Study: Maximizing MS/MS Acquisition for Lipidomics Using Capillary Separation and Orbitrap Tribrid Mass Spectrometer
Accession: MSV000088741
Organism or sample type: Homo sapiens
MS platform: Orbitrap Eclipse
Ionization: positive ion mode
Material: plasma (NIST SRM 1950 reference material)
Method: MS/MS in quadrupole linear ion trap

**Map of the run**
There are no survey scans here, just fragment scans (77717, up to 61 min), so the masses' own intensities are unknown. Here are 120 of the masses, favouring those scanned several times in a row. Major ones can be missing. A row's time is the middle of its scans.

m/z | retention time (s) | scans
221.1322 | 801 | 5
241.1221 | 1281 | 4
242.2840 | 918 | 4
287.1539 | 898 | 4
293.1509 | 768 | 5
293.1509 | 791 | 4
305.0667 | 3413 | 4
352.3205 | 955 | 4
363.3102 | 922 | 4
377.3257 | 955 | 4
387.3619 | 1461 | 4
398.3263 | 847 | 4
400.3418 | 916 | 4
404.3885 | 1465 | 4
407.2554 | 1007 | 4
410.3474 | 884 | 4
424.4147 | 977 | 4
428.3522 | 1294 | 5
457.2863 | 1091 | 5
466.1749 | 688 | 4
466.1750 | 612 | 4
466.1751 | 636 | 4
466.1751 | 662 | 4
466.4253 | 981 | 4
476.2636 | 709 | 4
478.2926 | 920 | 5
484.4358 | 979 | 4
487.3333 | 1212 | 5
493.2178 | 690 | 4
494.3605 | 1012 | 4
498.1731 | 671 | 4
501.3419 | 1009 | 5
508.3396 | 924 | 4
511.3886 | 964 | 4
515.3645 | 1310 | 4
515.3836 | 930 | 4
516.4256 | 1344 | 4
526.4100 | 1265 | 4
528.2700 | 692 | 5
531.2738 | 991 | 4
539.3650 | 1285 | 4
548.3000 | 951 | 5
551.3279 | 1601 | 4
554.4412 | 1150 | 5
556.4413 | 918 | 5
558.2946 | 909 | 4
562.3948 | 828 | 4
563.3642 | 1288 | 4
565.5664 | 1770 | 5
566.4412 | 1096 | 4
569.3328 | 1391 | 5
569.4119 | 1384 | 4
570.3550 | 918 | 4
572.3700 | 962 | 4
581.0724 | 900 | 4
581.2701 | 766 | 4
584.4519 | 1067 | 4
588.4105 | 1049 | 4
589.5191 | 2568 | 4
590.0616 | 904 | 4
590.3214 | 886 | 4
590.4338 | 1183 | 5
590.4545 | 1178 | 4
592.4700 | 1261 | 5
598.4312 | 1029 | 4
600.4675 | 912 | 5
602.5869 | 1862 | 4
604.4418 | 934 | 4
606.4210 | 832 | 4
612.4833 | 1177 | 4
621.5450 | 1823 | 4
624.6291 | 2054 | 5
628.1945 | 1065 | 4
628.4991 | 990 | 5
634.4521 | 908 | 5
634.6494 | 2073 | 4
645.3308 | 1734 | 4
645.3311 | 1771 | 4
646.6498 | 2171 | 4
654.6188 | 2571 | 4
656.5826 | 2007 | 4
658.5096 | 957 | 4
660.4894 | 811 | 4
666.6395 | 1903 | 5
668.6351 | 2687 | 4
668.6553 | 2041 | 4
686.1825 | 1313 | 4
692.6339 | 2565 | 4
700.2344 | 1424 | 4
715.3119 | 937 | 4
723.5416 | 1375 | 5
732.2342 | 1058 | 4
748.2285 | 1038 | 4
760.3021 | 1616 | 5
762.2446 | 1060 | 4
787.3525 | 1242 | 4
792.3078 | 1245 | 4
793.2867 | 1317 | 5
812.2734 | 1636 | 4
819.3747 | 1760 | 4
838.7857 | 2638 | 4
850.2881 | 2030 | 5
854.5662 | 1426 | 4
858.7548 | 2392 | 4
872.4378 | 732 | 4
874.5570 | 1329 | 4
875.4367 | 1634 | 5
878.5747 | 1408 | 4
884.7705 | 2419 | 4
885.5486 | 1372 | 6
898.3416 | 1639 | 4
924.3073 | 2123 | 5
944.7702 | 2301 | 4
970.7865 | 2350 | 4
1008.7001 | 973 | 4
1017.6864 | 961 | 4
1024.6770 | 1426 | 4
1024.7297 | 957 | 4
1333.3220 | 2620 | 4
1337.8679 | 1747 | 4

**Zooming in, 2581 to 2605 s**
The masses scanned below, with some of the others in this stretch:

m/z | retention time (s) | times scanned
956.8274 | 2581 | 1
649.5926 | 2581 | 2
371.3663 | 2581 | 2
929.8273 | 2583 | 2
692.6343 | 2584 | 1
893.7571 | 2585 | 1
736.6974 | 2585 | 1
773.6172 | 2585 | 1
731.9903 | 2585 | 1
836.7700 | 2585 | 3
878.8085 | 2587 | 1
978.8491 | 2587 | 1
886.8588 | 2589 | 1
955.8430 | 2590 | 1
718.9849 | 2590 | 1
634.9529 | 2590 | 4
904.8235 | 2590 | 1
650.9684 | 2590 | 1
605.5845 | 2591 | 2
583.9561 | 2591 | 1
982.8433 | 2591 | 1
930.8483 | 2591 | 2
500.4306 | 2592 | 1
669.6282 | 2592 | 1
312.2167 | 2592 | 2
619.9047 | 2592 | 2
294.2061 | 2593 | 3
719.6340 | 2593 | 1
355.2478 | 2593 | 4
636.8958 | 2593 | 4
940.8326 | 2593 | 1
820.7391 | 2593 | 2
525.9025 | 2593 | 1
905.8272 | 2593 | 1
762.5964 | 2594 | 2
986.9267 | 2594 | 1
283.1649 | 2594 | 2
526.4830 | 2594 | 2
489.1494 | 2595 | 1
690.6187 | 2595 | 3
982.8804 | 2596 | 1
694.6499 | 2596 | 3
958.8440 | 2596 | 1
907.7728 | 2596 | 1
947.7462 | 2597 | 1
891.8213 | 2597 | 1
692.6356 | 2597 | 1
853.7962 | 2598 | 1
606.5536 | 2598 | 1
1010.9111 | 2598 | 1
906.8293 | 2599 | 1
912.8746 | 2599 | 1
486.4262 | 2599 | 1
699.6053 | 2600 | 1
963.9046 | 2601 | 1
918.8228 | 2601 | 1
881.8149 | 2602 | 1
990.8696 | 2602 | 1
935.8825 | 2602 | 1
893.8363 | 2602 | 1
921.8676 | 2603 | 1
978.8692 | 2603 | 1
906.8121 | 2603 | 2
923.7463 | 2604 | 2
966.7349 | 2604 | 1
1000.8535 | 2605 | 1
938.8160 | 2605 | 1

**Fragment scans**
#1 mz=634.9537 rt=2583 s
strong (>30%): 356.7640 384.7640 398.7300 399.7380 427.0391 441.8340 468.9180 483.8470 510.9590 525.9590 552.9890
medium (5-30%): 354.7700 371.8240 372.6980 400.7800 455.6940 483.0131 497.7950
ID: Likely inorganic or metal-containing ion.

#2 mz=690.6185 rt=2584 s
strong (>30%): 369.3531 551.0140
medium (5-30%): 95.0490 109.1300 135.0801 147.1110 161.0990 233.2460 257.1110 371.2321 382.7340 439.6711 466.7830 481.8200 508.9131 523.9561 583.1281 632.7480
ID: [M+NH4]+ of CE 20:4, C47H76O2 (rule-based lipid annotation). The chain is known only by its carbons and double bonds.
Assigned peaks: 95.0490: C6H7O+; 135.0801: C9H11O+

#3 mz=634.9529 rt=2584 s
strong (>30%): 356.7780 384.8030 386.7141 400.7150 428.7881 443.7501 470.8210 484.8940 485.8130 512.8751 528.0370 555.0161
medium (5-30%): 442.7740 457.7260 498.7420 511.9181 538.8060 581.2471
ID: Likely inorganic or metal-containing ion.

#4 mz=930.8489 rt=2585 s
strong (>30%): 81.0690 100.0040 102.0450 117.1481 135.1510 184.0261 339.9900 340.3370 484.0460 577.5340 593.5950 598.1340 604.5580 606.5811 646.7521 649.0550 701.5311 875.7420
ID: Tentative composition C59H112NO6+.

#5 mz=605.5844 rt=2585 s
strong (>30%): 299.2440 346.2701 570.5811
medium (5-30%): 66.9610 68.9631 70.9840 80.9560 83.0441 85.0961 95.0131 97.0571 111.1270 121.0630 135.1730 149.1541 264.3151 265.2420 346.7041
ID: Unassigned.

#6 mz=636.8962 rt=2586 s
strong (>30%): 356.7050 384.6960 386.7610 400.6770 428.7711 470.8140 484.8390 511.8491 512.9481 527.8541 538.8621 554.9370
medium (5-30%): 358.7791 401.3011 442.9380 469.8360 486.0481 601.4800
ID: Likely inorganic or metal-containing ion.

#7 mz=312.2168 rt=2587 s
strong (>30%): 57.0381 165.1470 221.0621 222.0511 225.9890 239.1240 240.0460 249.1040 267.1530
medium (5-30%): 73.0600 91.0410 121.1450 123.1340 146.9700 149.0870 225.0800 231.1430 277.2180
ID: Tentative composition C17H30NO4+. Some main peaks are unassigned, so the spectrum may be mixed.

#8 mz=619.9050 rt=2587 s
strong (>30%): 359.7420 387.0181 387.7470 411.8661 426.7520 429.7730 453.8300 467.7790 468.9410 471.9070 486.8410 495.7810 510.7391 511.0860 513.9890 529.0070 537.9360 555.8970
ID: Likely inorganic or metal-containing ion.

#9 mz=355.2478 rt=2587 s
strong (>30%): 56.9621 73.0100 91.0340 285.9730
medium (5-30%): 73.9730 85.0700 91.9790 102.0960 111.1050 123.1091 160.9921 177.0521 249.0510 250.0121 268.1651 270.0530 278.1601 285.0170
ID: Tentative composition C20H35O5+. Another ion of the same compound would help confirm this. Some main peaks are unassigned, so the spectrum may be mixed.

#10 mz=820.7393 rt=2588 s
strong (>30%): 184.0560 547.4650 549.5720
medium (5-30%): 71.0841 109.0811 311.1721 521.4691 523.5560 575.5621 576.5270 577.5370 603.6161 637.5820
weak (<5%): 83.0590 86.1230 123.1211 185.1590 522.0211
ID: Tentative composition C51H98NO6+.

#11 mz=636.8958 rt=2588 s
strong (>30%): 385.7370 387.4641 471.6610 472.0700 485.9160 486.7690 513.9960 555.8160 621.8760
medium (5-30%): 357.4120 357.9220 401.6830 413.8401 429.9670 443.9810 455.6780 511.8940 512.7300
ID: Likely inorganic or metal-containing ion.

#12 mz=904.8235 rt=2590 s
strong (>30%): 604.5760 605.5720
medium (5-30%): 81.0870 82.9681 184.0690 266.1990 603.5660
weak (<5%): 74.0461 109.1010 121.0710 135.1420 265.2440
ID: Tentative composition C57H108NO6+. Likely class: Glycerolipids. The selected precursor is its M+2 isotope peak.

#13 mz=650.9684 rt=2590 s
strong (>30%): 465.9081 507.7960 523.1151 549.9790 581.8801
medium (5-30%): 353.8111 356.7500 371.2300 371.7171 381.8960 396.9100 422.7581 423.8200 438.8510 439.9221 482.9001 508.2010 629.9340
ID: Likely inorganic or metal-containing ion.

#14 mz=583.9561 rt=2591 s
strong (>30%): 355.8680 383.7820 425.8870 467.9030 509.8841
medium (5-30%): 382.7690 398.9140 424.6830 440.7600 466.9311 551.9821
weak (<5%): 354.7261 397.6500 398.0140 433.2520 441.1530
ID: Likely inorganic or metal-containing ion.

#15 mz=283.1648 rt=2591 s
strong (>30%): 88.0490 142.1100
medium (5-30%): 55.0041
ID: Tentative composition C14H23N2O4+. This scan alone may not settle the call.
Chance of each structure for C7H11NO2 [2M+H]+: 1-morpholin-4-ylprop-2-en-1-one, C=CC(=O)N1CCOCC1 (0.24); something else (0.76)

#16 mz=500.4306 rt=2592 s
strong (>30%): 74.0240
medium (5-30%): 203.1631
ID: Tentative composition C29H58NO5+.
Assigned peaks: 74.0240: C2H4NO2+; 203.1631: C11H23O3+

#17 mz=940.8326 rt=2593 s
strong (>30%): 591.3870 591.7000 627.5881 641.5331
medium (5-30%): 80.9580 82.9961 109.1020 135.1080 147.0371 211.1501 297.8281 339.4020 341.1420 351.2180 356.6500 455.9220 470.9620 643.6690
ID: Tentative composition C60H110NO6+. Some main peaks are unassigned, so the spectrum may be mixed.

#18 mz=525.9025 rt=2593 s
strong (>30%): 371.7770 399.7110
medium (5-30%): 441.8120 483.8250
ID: Likely inorganic or metal-containing ion.

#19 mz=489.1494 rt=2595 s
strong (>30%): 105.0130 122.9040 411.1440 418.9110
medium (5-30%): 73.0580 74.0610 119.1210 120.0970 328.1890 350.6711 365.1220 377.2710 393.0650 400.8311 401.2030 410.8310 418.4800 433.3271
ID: No annotation.

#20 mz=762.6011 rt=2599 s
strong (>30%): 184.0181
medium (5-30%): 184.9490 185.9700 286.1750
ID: Tentative composition C42H85NO8P+. Some main peaks are unassigned, so the spectrum may be mixed.

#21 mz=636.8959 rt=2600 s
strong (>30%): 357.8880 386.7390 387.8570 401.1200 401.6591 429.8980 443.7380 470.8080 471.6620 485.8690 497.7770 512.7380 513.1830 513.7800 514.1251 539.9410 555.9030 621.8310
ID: Likely inorganic or metal-containing ion.

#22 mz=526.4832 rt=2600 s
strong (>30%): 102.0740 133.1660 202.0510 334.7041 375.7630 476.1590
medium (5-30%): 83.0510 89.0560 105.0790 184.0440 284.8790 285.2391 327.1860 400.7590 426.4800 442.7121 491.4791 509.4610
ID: Tentative composition C32H64NO4+. Some main peaks are unassigned, so the spectrum may be mixed.

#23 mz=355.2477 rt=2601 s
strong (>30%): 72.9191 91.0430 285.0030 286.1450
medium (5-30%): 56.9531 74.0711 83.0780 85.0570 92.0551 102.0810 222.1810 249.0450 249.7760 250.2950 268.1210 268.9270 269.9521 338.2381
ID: Ion formula C20H35O5+; adduct and structure open. Another ion of the same compound would help confirm this. Some main peaks are unassigned, so the spectrum may be mixed.

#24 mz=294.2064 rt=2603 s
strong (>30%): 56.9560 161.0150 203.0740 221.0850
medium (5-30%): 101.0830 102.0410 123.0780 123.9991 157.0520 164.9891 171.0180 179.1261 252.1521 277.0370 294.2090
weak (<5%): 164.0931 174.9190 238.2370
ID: Tentative composition C17H28NO3+. Some main peaks are unassigned, so the spectrum may be mixed.

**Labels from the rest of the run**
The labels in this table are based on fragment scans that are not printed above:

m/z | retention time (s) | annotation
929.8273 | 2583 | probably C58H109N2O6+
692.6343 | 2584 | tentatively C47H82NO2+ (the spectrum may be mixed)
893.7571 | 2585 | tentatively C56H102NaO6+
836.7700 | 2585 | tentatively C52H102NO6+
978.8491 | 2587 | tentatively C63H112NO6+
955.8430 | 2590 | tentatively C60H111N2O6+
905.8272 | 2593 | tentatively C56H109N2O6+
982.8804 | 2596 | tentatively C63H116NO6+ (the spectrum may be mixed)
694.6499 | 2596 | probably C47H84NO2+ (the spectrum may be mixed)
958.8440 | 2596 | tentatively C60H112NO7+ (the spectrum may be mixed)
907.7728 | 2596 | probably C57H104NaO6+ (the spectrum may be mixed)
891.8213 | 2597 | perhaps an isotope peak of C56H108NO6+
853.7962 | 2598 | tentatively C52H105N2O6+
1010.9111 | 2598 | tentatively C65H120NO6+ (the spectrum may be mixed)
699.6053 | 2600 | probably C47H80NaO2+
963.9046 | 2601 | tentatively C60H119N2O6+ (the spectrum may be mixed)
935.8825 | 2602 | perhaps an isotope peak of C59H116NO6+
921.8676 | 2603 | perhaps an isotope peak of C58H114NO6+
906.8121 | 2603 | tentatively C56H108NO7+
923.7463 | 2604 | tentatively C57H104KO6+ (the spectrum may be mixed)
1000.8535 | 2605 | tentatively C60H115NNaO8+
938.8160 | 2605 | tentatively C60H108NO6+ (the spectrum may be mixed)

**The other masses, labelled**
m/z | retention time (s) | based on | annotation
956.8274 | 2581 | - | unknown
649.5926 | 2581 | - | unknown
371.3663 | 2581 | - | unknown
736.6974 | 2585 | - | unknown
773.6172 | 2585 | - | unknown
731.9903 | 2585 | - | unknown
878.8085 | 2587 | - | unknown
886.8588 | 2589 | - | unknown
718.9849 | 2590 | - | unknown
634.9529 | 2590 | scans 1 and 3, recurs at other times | probably an inorganic or metal-containing ion (perhaps background, or a peak's tail)
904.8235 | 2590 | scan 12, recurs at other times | perhaps an isotope peak of C57H108NO6+ (perhaps background, or a peak's tail)
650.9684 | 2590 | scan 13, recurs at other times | probably an inorganic or metal-containing ion (perhaps background, or a peak's tail)
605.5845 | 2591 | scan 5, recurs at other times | unknown (perhaps background, or a peak's tail)
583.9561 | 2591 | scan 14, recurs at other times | probably an inorganic or metal-containing ion (perhaps background, or a peak's tail)
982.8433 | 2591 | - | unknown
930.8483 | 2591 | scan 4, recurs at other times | tentatively C59H112NO6+ (perhaps background, or a peak's tail)
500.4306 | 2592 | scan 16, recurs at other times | tentatively C29H58NO5+ (perhaps background, or a peak's tail)
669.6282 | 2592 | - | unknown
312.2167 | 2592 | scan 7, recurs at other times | tentatively C17H30NO4+ (the spectrum may be mixed) (perhaps background, or a peak's tail)
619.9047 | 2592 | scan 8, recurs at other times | probably an inorganic or metal-containing ion (perhaps background, or a peak's tail)
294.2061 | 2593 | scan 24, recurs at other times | tentatively C17H28NO3+ (the spectrum may be mixed) (perhaps background, or a peak's tail)
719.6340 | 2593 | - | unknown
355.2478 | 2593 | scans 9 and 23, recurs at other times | tentatively C20H35O5+ (the spectrum may be mixed) (perhaps background, or a peak's tail)
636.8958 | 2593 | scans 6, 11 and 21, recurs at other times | probably an inorganic or metal-containing ion (perhaps background, or a peak's tail)
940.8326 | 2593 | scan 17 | tentatively C60H110NO6+ (the spectrum may be mixed)
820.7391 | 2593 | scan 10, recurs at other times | tentatively C51H98NO6+ (perhaps background, or a peak's tail)
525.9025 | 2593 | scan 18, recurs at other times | probably an inorganic or metal-containing ion (perhaps background, or a peak's tail)
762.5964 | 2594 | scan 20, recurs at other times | tentatively C42H85NO8P+ (the spectrum may be mixed) (perhaps background, or a peak's tail)
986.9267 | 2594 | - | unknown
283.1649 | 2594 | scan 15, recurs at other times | tentatively C14H23N2O4+ (perhaps background, or a peak's tail)
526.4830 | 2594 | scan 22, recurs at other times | tentatively C32H64NO4+ (the spectrum may be mixed) (perhaps background, or a peak's tail)
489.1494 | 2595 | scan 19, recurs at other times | unknown (perhaps background, or a peak's tail)
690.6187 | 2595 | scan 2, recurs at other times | CE 20:4, C47H76O2 [M+NH4]+ (perhaps background, or a peak's tail)
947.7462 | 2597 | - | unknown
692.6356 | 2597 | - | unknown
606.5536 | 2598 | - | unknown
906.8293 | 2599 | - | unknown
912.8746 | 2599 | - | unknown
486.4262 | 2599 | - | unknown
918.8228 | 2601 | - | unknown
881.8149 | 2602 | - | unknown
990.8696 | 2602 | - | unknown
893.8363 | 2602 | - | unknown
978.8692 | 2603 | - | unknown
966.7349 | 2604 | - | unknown